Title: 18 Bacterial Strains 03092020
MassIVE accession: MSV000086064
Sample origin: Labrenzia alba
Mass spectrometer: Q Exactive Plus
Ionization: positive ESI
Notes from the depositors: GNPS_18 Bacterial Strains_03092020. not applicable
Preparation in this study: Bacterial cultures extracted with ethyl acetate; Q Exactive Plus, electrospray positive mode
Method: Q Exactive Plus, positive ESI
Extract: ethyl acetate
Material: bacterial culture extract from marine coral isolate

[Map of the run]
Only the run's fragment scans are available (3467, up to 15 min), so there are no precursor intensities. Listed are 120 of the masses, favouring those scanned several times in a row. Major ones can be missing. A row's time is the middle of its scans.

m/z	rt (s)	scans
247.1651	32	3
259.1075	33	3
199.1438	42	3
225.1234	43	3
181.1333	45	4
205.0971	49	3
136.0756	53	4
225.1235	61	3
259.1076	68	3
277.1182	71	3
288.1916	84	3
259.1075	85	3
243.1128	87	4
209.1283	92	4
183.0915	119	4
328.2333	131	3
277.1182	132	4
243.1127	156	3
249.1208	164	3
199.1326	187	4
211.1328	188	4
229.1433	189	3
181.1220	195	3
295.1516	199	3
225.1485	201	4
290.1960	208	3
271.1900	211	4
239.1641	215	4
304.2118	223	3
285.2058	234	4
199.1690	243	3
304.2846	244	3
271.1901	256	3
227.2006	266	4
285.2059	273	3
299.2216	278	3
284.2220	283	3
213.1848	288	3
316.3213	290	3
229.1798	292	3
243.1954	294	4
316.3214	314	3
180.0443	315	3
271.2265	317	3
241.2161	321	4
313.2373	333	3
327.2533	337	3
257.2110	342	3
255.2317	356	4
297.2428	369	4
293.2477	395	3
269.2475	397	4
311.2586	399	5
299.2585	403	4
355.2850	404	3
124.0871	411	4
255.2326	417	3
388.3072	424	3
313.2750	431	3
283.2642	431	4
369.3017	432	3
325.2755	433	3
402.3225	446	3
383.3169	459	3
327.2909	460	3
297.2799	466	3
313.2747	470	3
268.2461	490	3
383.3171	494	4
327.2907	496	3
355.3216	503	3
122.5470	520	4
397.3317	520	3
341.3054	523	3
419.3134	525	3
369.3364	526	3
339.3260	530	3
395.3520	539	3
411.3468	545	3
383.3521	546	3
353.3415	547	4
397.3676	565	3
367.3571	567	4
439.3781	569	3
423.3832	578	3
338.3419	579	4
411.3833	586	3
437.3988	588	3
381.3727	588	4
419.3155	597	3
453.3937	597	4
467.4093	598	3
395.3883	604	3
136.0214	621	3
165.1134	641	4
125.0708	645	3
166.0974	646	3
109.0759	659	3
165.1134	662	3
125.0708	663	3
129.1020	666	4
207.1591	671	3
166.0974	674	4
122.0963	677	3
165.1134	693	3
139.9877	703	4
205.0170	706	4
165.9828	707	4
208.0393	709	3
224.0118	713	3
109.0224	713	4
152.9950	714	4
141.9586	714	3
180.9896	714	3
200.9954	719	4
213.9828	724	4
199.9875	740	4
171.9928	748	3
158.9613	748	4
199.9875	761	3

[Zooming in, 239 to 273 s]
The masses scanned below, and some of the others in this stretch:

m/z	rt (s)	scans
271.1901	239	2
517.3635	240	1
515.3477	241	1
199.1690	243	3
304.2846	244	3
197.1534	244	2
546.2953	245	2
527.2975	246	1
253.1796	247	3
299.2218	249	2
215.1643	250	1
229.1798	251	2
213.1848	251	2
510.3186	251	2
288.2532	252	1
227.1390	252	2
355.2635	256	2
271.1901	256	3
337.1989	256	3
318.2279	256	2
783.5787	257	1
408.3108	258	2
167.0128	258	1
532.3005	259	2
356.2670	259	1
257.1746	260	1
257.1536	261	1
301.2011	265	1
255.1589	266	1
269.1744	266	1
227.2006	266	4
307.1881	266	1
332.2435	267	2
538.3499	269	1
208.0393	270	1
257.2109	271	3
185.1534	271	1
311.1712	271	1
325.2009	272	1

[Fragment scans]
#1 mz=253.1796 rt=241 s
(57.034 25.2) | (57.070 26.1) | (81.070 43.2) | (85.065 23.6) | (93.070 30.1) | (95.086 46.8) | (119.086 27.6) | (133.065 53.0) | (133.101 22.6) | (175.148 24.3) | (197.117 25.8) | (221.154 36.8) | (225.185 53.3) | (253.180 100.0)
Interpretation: The ion is C15H25O3+.
Annotated peaks:
  253.180 precursor
  225.185 C14H25O2+ loss of CO
  221.154 C14H21O2+ loss of CH4O
  197.117 C11H17O3+ loss of C4H8
  175.148 C13H19+ loss of C2H6O3
  133.101 C10H13+ loss of C5H12O3
  133.065 C9H9O+
  119.086 C9H11+ loss of C6H14O3
  95.086 C7H11+ loss of C8H14O3
  93.070 C7H9+ loss of C8H16O3
  85.065 C5H9O+ loss of C10H16O2
  81.070 C6H9+ loss of C9H16O3
  57.070 C4H9+ loss of C11H16O3
  57.034 C3H5O+ loss of C12H20O2

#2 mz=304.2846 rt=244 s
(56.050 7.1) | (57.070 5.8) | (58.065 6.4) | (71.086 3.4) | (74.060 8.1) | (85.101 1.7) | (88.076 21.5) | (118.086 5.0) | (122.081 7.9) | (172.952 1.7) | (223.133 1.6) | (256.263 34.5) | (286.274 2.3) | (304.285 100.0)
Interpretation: The ion is C17H38NO3+. Class: Organonitrogen compounds.
Annotated peaks:
  304.285 precursor
  286.274 C17H36NO2+ loss of H2O
  256.263 C16H34NO+ loss of CH4O2
  122.081 C4H12NO3+ loss of C13H26
  118.086 C5H12NO2+ loss of C12H26O
  88.076 C4H10NO+
  85.101 C6H13+
  74.060 C3H8NO+
  71.086 C5H11+
  58.065 C3H8N+
  57.070 C4H9+
  56.050 C3H6N+

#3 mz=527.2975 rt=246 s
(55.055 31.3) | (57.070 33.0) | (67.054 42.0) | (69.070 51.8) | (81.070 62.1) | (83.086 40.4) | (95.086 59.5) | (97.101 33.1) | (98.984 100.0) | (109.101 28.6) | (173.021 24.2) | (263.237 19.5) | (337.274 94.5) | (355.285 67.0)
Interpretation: Candidate ion formulas, none certain: C24H48O10P+, score 0.75; C29H44NaO7+, score 0.21. The first would be C24H47O10P as [M+H]+. If C24H48O10P+: assigned product ions: 355.285 C21H39O4+, 337.274 C21H37O3+, 263.237 C18H31O+, 173.021 C3H10O6P+, 109.101 C8H13+, 98.984 H4O4P+, 97.101 C7H13+, 95.086 C7H11+, 83.086 C6H11+, 81.070 C6H9+, 69.070 C5H9+, 67.054 C5H7+, 57.070 C4H9+, 55.055 C4H7+.

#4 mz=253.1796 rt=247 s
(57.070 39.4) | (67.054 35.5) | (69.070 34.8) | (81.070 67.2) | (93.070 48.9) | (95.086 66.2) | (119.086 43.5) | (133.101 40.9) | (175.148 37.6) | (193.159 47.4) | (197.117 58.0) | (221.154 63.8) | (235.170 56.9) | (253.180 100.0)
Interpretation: The ion is C15H25O3+.
Annotated peaks:
  253.180 precursor
  235.170 C15H23O2+ loss of H2O
  221.154 C14H21O2+ loss of CH4O
  197.117 C11H17O3+ loss of C4H8
  193.159 C13H21O+ loss of C2H4O2
  175.148 C13H19+ loss of C2H6O3
  133.101 C10H13+ loss of C5H12O3
  119.086 C9H11+ loss of C6H14O3
  95.086 C7H11+ loss of C8H14O3
  93.070 C7H9+ loss of C8H16O3
  81.070 C6H9+ loss of C9H16O3
  69.070 C5H9+ loss of C10H16O3
  67.054 C5H7+ loss of C10H18O3
  57.070 C4H9+ loss of C11H16O3

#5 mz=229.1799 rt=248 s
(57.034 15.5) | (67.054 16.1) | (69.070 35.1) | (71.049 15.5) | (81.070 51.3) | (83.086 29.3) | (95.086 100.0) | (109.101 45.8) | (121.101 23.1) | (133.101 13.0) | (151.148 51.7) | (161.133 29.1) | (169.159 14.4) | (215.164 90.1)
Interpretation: C13H25O3+; most likely C13H24O3 as [M+H]+. No structure assigned. Class: Fatty Acyls.
Annotated peaks:
  215.164 C12H23O3+ loss of CH2
  169.159 C11H21O+ loss of C2H4O2
  161.133 C12H17+
  151.148 C11H19+ loss of C2H6O3
  133.101 C10H13+
  121.101 C9H13+
  109.101 C8H13+ loss of C5H12O3
  95.086 C7H11+ loss of C6H14O3
  83.086 C6H11+ loss of C7H14O3
  81.070 C6H9+ loss of C7H16O3
  71.049 C4H7O+ loss of C9H18O2
  69.070 C5H9+ loss of C8H16O3
  67.054 C5H7+ loss of C8H18O3
  57.034 C3H5O+ loss of C10H20O2

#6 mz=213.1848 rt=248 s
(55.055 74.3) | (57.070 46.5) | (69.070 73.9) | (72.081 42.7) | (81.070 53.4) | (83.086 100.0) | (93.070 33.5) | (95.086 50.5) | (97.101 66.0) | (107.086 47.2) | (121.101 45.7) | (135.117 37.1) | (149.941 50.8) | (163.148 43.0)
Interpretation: Small ions: 97.101 C7H13+, 95.086 C7H11+, 83.086 C6H11+, 81.070 C6H9+, 69.070 C5H9+, 57.070 C4H9+, 55.055 C4H7+.

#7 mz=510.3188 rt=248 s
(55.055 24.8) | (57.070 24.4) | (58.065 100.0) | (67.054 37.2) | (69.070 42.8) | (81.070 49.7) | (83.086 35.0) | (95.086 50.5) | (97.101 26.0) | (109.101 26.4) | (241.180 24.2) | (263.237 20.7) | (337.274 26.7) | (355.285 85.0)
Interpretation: C24H49NO8P+; most likely C24H48NO8P as [M+H]+. No structure assigned. Class: Glycerophospholipids. This ion alone may not settle the call.
Annotated peaks:
  355.285 C21H39O4+ loss of C3H10NO4P
  337.274 C21H37O3+
  263.237 C18H31O+
  241.180 C14H25O3+
  109.101 C8H13+
  97.101 C7H13+
  95.086 C7H11+
  83.086 C6H11+
  81.070 C6H9+
  69.070 C5H9+
  67.054 C5H7+
  58.065 C3H8N+
  57.070 C4H9+
  55.055 C4H7+

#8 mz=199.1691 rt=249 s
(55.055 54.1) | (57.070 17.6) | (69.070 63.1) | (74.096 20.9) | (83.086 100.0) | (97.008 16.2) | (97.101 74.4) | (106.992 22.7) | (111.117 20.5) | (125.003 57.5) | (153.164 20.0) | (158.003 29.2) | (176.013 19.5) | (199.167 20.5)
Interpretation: The ion is C12H23O2+.
Annotated peaks:
  199.167 precursor
  153.164 C11H21+ loss of CH2O2
  111.117 C8H15+ loss of C4H8O2
  97.101 C7H13+ loss of C5H10O2
  83.086 C6H11+ loss of C6H12O2
  69.070 C5H9+ loss of C7H14O2
  57.070 C4H9+ loss of C8H14O2
  55.055 C4H7+ loss of C8H16O2

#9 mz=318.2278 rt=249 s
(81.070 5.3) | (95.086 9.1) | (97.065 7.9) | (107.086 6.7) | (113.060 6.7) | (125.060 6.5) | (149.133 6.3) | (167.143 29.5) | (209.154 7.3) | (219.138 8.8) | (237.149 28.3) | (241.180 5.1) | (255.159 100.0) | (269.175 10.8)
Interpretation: C16H32NO5+; most likely C16H28O5 as [M+NH4]+. No structure assigned.
Structure candidates for C16H28O5 [M+NH4]+, most likely first:
  dimethyl 3-oxotetradecanedioate, COC(=O)CCCCCCCCCCC(=O)CC(=O)OC 0.33
  something else 0.67
Annotated peaks:
  269.175 C15H25O4+
  255.159 C14H23O4+
  241.180 C14H25O3+ loss of C2H7NO2
  237.149 C14H21O3+
  219.138 C14H19O2+
  209.154 C13H21O2+
  167.143 C11H19O+ loss of C5H13NO4
  149.133 C11H17+
  125.060 C7H9O2+
  113.060 C6H9O2+
  107.086 C8H11+
  97.065 C6H9O+
  95.086 C7H11+
  81.070 C6H9+

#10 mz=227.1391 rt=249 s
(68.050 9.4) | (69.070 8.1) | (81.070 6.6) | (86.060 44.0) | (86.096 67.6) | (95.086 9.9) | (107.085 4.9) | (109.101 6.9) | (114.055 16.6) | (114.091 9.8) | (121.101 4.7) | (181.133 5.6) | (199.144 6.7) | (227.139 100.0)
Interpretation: C11H18N2O3, [M+H]+: cyclo(L-Leu-L-4-Hyp) or an isomer (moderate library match). CC(C)CC1NC(=O)C2CC(O)CN2C1=O.
Annotated peaks:
  227.139 precursor
  199.144 C10H19N2O2+ loss of CO
  181.133 C10H17N2O+ loss of CH2O2
  114.091 C6H12NO+ loss of C5H7NO2
  114.055 C5H8NO2+ loss of C6H11NO
  86.096 C5H12N+ loss of C6H7NO3
  86.060 C4H8NO+ loss of C7H11NO2
  68.050 C4H6N+ loss of C7H13NO3

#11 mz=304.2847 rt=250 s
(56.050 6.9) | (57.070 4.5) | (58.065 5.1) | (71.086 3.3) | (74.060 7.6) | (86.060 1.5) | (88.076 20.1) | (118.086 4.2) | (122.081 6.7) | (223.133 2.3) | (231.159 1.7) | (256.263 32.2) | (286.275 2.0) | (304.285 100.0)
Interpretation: The ion is C17H38NO3+.
Annotated peaks:
  304.285 precursor
  286.275 C17H36NO2+ loss of H2O
  256.263 C16H34NO+ loss of CH4O2
  122.081 C4H12NO3+ loss of C13H26
  118.086 C5H12NO2+ loss of C12H26O
  88.076 C4H10NO+
  86.060 C4H8NO+
  74.060 C3H8NO+
  71.086 C5H11+
  58.065 C3H8N+
  57.070 C4H9+
  56.050 C3H6N+

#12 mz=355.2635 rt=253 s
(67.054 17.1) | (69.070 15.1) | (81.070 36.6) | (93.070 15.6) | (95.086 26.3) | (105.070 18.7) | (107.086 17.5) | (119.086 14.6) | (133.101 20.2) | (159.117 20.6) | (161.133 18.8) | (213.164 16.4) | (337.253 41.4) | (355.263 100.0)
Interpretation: The ion is C24H35O2+. May be an in-source fragment.
Annotated peaks:
  355.263 precursor
  337.253 C24H33O+ loss of H2O
  213.164 C16H21+ loss of C8H14O2
  161.133 C12H17+ loss of C12H18O2
  159.117 C12H15+ loss of C12H20O2
  133.101 C10H13+
  119.086 C9H11+
  107.086 C8H11+
  105.070 C8H9+
  95.086 C7H11+
  93.070 C7H9+
  81.070 C6H9+
  69.070 C5H9+
  67.054 C5H7+

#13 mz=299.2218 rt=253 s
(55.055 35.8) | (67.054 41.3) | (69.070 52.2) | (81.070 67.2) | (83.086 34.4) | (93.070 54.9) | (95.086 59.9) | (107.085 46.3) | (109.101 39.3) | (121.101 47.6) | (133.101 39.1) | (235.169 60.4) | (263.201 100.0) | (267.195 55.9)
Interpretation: The ion is C17H31O4+.
Annotated peaks:
  267.195 C16H27O3+ loss of CH4O
  263.201 C17H27O2+ loss of 2 H2O
  235.169 C15H23O2+
  133.101 C10H13+
  121.101 C9H13+ loss of C8H18O4
  109.101 C8H13+ loss of C9H18O4
  107.085 C8H11+ loss of C9H20O4
  95.086 C7H11+
  93.070 C7H9+
  83.086 C6H11+
  81.070 C6H9+
  69.070 C5H9+
  67.054 C5H7+
  55.055 C4H7+

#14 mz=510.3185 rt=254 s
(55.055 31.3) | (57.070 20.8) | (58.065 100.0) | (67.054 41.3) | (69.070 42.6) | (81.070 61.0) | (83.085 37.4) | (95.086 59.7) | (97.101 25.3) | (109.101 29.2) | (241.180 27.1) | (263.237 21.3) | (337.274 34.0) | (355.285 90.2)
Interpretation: C24H49NO8P+; most likely C24H48NO8P as [M+H]+. No structure assigned. Class: Glycerophospholipids. This ion alone may not settle the call.
Annotated peaks:
  355.285 C21H39O4+ loss of C3H10NO4P
  337.274 C21H37O3+
  263.237 C18H31O+
  241.180 C14H25O3+
  109.101 C8H13+
  97.101 C7H13+
  95.086 C7H11+
  83.085 C6H11+
  81.070 C6H9+
  69.070 C5H9+
  67.054 C5H7+
  58.065 C3H8N+
  57.070 C4H9+
  55.055 C4H7+

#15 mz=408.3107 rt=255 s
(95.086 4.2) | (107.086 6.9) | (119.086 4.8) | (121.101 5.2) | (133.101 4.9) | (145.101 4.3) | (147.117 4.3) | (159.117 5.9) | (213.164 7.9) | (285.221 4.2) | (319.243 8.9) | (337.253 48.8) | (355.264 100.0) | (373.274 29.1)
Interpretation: [M+NH4]+ of C24H38O4; a weak lead is 7alpha-hydroxy-3-oxo-5beta-cholan-24-oate, CC(CCC(=O)O)C1CCC2C3C(O)CC4CC(=O)CCC4(C)C3CCC12C or something close to it.
Annotated peaks:
  373.274 C24H37O3+ loss of H2O + NH3
  355.264 C24H35O2+ loss of 2 H2O + NH3
  337.253 C24H33O+
  319.243 C24H31+
  213.164 C16H21+
  159.117 C12H15+
  147.117 C11H15+
  145.101 C11H13+
  133.101 C10H13+
  121.101 C9H13+
  119.086 C9H11+
  107.086 C8H11+
  95.086 C7H11+

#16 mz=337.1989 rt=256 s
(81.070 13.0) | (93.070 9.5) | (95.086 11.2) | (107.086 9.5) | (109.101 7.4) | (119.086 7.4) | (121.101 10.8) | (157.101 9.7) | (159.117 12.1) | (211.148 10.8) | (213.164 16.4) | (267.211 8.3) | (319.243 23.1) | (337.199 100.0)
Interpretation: Small ions: 159.117 C12H15+, 157.101 C12H13+, 121.101 C9H13+, 119.086 C9H11+, 109.101 C8H13+, 107.086 C8H11+, 95.086 C7H11+, 93.070 C7H9+, 81.070 C6H9+.

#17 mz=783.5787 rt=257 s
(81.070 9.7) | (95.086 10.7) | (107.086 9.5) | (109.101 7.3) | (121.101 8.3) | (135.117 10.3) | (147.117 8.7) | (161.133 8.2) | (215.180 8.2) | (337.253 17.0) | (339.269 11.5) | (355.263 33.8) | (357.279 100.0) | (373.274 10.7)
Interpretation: Tentative composition C48H79O8+.
Structure candidates for C48H78O8 [M+H]+, most likely first:
  CC(CCC(=O)O)C1CCC2C3C(O)CC4CC(OC(=O)CCC(C)C5CCC6C7C(O)CC8CC(O)CCC8(C)C7CC(O)C56C)CCC4(C)C3CCC12C 0.08
  CC(CCC(=O)OC1CCC2(C)C(C1)CC(O)C1C2CC(O)C2(C)C(C(C)CCC(=O)O)CCC12)C1CCC2C3CCC4CC(O)CCC4(C)C3CC(O)C12C 0.03
  something else 0.89
Annotated peaks:
  373.274 C24H37O3+
  357.279 C24H37O2+
  355.263 C24H35O2+
  339.269 C24H35O+
  337.253 C24H33O+
  215.180 C16H23+
  161.133 C12H17+
  147.117 C11H15+
  135.117 C10H15+
  121.101 C9H13+
  109.101 C8H13+
  107.086 C8H11+
  95.086 C7H11+
  81.070 C6H9+

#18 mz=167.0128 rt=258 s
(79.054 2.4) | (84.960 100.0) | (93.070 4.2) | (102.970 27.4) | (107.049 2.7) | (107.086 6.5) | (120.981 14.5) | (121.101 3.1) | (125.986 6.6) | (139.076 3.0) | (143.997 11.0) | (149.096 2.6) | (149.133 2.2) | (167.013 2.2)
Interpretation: Reads as inorganic or metal-containing ion.

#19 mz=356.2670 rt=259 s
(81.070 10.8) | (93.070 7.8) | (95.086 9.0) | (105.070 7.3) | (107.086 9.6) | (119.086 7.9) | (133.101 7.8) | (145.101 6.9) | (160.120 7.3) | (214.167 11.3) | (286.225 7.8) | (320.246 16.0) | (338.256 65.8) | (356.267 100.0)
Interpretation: Tentative composition C24H35O2+. What was isolated is the M+1 isotope of that ion.

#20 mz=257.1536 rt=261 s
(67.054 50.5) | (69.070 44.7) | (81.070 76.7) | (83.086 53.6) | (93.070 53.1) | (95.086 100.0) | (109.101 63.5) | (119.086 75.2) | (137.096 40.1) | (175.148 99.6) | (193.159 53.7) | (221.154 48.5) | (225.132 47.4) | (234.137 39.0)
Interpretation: Tentative composition C17H21O2+.
Annotated peaks:
  175.148 C13H19+ loss of C4H2O2
  137.096 C9H13O+ loss of C8H8O
  119.086 C9H11+ loss of C8H10O2
  109.101 C8H13+ loss of C9H8O2
  95.086 C7H11+ loss of C10H10O2
  93.070 C7H9+ loss of C10H12O2
  83.086 C6H11+ loss of C11H10O2
  81.070 C6H9+ loss of C11H12O2
  69.070 C5H9+ loss of C12H12O2
  67.054 C5H7+ loss of C12H14O2

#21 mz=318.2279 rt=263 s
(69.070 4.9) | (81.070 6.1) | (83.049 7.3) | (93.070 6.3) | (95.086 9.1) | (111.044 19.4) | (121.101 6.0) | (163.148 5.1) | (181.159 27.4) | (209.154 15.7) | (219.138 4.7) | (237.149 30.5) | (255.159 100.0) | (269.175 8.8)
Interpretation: C16H32NO5+; most likely C16H28O5 as [M+NH4]+. No structure assigned.
Annotated peaks:
  269.175 C15H25O4+
  255.159 C14H23O4+
  237.149 C14H21O3+
  219.138 C14H19O2+
  209.154 C13H21O2+
  181.159 C12H21O+ loss of C4H11NO4
  163.148 C12H19+
  121.101 C9H13+
  111.044 C6H7O2+
  95.086 C7H11+
  93.070 C7H9+
  83.049 C5H7O+
  81.070 C6H9+
  69.070 C5H9+

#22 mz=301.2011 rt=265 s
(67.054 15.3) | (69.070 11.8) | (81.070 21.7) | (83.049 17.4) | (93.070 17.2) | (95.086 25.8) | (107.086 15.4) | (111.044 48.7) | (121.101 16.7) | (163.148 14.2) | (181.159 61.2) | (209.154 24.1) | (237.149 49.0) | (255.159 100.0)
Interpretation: C16H29O5+; most likely C16H28O5 as [M+H]+. No structure assigned.
Annotated peaks:
  255.159 C14H23O4+ loss of C2H6O
  237.149 C14H21O3+
  209.154 C13H21O2+ loss of C3H8O3
  181.159 C12H21O+ loss of C4H8O4
  163.148 C12H19+ loss of C4H10O5
  121.101 C9H13+ loss of C7H16O5
  111.044 C6H7O2+ loss of C10H22O3
  107.086 C8H11+ loss of C8H18O5
  95.086 C7H11+
  93.070 C7H9+
  83.049 C5H7O+
  81.070 C6H9+
  69.070 C5H9+
  67.054 C5H7+

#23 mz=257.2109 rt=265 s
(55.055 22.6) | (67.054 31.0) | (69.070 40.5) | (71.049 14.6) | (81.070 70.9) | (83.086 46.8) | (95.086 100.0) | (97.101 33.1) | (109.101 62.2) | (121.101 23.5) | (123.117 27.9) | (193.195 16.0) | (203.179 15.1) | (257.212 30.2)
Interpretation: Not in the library, but it fragments like Neodihydroprotolichesterinic acid (CC1C(=O)OC(CCCCCCCCCC(C)(C)C)C1C(=O)O) offset by -70.0419 = -C4H6O. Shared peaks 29, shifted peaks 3. Likely C15H28O3, observed as [M+H]+. Treat the relationship as a lead only.
Annotated peaks:
  257.212 precursor
  203.179 C15H23+ loss of 3 H2O
  193.195 C14H25+ loss of CH2O2 + H2O
  123.117 C9H15+ loss of C6H14O3
  121.101 C9H13+
  109.101 C8H13+ loss of C7H16O3
  97.101 C7H13+ loss of C8H16O3
  95.086 C7H11+ loss of C8H18O3
  83.086 C6H11+ loss of C9H18O3
  81.070 C6H9+ loss of C9H20O3
  69.070 C5H9+ loss of C10H20O3
  67.054 C5H7+ loss of C10H22O3
  55.055 C4H7+

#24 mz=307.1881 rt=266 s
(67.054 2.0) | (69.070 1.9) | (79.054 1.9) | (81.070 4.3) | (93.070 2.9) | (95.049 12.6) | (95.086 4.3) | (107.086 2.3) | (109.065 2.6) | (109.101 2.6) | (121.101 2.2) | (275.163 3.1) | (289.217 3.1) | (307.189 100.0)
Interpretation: C16H28NaO4+; most likely C16H28O4 as [M+Na]+. No structure assigned. This ion alone may not settle the call.
Annotated peaks:
  307.189 precursor
  275.163 C15H24NaO3+ loss of CH4O
  121.101 C9H13+ loss of C7H15NaO4
  109.101 C8H13+ loss of C8H15NaO4
  109.065 C7H9O+ loss of C9H19NaO3
  107.086 C8H11+
  95.086 C7H11+
  95.049 C6H7O+
  93.070 C7H9+
  81.070 C6H9+
  79.054 C6H7+
  69.070 C5H9+
  67.054 C5H7+

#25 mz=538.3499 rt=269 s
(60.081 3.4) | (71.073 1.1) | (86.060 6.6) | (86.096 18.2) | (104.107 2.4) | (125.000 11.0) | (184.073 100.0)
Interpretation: C26H53NO8P+; most likely C26H52NO8P as [M+H]+. No structure assigned. Class: Glycerophospholipids.
Annotated peaks:
  184.073 C5H15NO4P+
  125.000 C2H6O4P+
  86.096 C5H12N+
  86.060 C4H8NO+

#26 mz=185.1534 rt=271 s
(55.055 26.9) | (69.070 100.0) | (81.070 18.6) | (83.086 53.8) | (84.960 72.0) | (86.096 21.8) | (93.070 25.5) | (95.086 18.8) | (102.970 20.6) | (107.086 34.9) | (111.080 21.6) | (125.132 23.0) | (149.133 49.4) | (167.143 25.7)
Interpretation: Losses from the precursor: H2O to 167.143, 2 H2O to 149.133, C2H4O2 to 125.132. Small ions: 125.132 C9H17+, 95.086 C7H11+, 83.086 C6H11+, 81.070 C6H9+, 69.070 C5H9+, 55.055 C4H7+.

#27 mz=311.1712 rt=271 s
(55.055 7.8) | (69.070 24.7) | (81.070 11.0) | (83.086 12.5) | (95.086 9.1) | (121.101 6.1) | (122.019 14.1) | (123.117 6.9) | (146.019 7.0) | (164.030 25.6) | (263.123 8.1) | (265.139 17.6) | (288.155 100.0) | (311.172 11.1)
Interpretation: Small ions: 123.117 C9H15+, 121.101 C9H13+, 95.086 C7H11+, 83.086 C6H11+, 81.070 C6H9+, 69.070 C5H9+, 55.055 C4H7+.

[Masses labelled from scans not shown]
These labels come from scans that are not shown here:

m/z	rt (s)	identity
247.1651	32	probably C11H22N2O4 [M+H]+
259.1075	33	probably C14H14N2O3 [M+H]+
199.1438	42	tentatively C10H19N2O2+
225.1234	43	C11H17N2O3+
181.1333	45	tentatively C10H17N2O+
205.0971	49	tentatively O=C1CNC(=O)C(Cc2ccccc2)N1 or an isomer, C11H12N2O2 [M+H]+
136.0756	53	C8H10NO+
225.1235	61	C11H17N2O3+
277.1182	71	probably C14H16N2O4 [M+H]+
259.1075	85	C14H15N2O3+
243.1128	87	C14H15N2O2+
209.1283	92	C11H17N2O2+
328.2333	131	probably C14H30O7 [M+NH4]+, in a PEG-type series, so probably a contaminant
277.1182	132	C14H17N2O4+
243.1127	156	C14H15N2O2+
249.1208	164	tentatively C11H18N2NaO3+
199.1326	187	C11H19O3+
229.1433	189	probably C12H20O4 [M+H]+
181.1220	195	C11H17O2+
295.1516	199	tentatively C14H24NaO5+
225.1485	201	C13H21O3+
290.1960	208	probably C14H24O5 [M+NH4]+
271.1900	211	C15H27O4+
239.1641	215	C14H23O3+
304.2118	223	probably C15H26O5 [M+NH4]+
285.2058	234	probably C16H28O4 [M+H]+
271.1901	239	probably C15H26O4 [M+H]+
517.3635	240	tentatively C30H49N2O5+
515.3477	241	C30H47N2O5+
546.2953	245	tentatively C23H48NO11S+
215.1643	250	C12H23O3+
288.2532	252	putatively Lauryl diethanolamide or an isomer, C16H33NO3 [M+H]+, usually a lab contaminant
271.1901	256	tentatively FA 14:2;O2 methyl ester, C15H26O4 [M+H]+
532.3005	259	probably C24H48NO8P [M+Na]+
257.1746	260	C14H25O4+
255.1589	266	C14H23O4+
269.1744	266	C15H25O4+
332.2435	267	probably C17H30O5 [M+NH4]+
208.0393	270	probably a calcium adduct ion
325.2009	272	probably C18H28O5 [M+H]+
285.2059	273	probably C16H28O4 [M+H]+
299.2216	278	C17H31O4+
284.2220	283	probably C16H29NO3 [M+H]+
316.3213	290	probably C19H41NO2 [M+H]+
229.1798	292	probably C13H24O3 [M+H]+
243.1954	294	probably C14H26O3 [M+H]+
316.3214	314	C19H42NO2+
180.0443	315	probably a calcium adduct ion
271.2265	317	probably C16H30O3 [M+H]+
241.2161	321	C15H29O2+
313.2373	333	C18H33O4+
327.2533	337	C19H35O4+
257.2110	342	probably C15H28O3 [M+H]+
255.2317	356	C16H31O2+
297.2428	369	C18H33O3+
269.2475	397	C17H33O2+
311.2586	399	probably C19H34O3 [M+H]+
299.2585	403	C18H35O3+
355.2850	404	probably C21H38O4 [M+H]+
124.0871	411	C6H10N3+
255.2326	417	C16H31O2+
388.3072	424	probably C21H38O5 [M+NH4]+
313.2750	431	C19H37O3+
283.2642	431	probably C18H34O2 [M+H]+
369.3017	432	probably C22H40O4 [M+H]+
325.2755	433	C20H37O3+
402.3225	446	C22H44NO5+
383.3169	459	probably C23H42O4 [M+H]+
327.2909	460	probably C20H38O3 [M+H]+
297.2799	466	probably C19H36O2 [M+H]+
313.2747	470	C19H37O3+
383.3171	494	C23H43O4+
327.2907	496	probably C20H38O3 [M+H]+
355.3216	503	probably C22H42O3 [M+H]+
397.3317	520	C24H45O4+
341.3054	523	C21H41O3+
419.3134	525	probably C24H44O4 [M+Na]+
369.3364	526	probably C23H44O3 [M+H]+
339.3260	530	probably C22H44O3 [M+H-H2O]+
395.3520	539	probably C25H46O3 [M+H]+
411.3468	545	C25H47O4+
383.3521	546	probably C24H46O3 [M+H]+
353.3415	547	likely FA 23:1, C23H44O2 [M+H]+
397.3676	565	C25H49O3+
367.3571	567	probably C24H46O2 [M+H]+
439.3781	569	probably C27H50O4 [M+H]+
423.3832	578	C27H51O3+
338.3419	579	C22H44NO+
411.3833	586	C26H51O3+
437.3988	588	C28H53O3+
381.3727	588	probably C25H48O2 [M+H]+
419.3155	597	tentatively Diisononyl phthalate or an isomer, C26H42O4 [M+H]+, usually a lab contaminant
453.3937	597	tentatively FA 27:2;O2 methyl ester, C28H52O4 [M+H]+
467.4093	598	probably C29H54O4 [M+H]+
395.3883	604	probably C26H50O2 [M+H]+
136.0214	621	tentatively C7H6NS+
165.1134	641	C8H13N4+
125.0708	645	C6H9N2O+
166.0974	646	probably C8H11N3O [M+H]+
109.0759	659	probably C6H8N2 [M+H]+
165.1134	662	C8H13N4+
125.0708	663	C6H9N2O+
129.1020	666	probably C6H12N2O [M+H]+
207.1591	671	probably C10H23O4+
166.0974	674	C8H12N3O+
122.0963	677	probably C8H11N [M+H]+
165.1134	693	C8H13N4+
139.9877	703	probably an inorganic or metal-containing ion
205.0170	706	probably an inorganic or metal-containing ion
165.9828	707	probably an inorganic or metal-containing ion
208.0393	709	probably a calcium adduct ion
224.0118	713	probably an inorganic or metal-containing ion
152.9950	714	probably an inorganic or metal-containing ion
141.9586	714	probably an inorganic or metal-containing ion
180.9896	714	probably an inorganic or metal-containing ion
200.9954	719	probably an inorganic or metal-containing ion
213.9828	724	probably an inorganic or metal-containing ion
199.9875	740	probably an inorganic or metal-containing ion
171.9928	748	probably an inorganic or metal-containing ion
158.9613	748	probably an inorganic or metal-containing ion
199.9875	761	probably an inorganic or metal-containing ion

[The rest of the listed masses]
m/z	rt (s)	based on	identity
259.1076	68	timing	probably [M+H-H2O]+ of the molecule that gives 277.1182 (C14H16N2O4)
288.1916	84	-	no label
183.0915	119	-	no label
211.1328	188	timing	probably [M+H-H2O]+ of the molecule that gives 229.1433 (C12H20O4)
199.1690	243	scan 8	C12H23O2+
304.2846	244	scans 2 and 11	C17H38NO3+
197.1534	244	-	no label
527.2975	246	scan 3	no label
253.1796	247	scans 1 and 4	C15H25O3+
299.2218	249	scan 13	C17H31O4+
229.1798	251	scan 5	probably C13H24O3 [M+H]+
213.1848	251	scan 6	no label
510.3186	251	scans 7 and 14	probably C24H48NO8P [M+H]+
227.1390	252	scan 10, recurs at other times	tentatively cyclo(L-Leu-L-4-Hyp) or an isomer, C11H18N2O3 [M+H]+ (perhaps background, or a peak's tail)
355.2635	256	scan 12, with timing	probably [M+H-2H2O]+ of the molecule that gives 408.3108 (tentatively 7alpha-hydroxy-3-oxo-5beta-cholan-24-oate or an isomer)
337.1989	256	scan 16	no label
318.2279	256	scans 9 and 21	probably C16H28O5 [M+NH4]+
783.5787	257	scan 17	tentatively C48H79O8+
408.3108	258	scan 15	tentatively 7alpha-hydroxy-3-oxo-5beta-cholan-24-oate or an isomer, C24H38O4 [M+NH4]+
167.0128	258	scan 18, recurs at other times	probably an inorganic or metal-containing ion (perhaps background, or a peak's tail)
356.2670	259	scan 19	perhaps an isotope peak of C24H35O2+
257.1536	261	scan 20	tentatively C17H21O2+
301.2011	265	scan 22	probably C16H28O5 [M+H]+
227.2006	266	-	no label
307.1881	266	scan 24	probably C16H28O4 [M+Na]+
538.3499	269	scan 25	probably C26H52NO8P [M+H]+
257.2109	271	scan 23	probably C15H28O3 [M+H]+
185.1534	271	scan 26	no label
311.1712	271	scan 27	no label
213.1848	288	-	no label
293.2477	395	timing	probably [M+H-H2O]+ of the molecule that gives 311.2586 (C19H34O3)
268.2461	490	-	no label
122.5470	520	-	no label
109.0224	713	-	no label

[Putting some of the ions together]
- At 71 s, 2 masses probably come from one molecule, C14H16N2O4: 277.1182 [M+H]+ and 259.1076 [M+H-H2O]+.
- At 189 s, 2 masses probably come from one molecule, C12H20O4: 229.1433 [M+H]+ and 211.1328 [M+H-H2O]+.
- At 258 s, 2 masses probably come from one molecule, tentatively 7alpha-hydroxy-3-oxo-5beta-cholan-24-oate or an isomer (C24H38O4): 408.3108 [M+NH4]+ and 355.2635 [M+H-2H2O]+.
- At 399 s, 2 masses probably come from one molecule, C19H34O3: 311.2586 [M+H]+ and 293.2477 [M+H-H2O]+.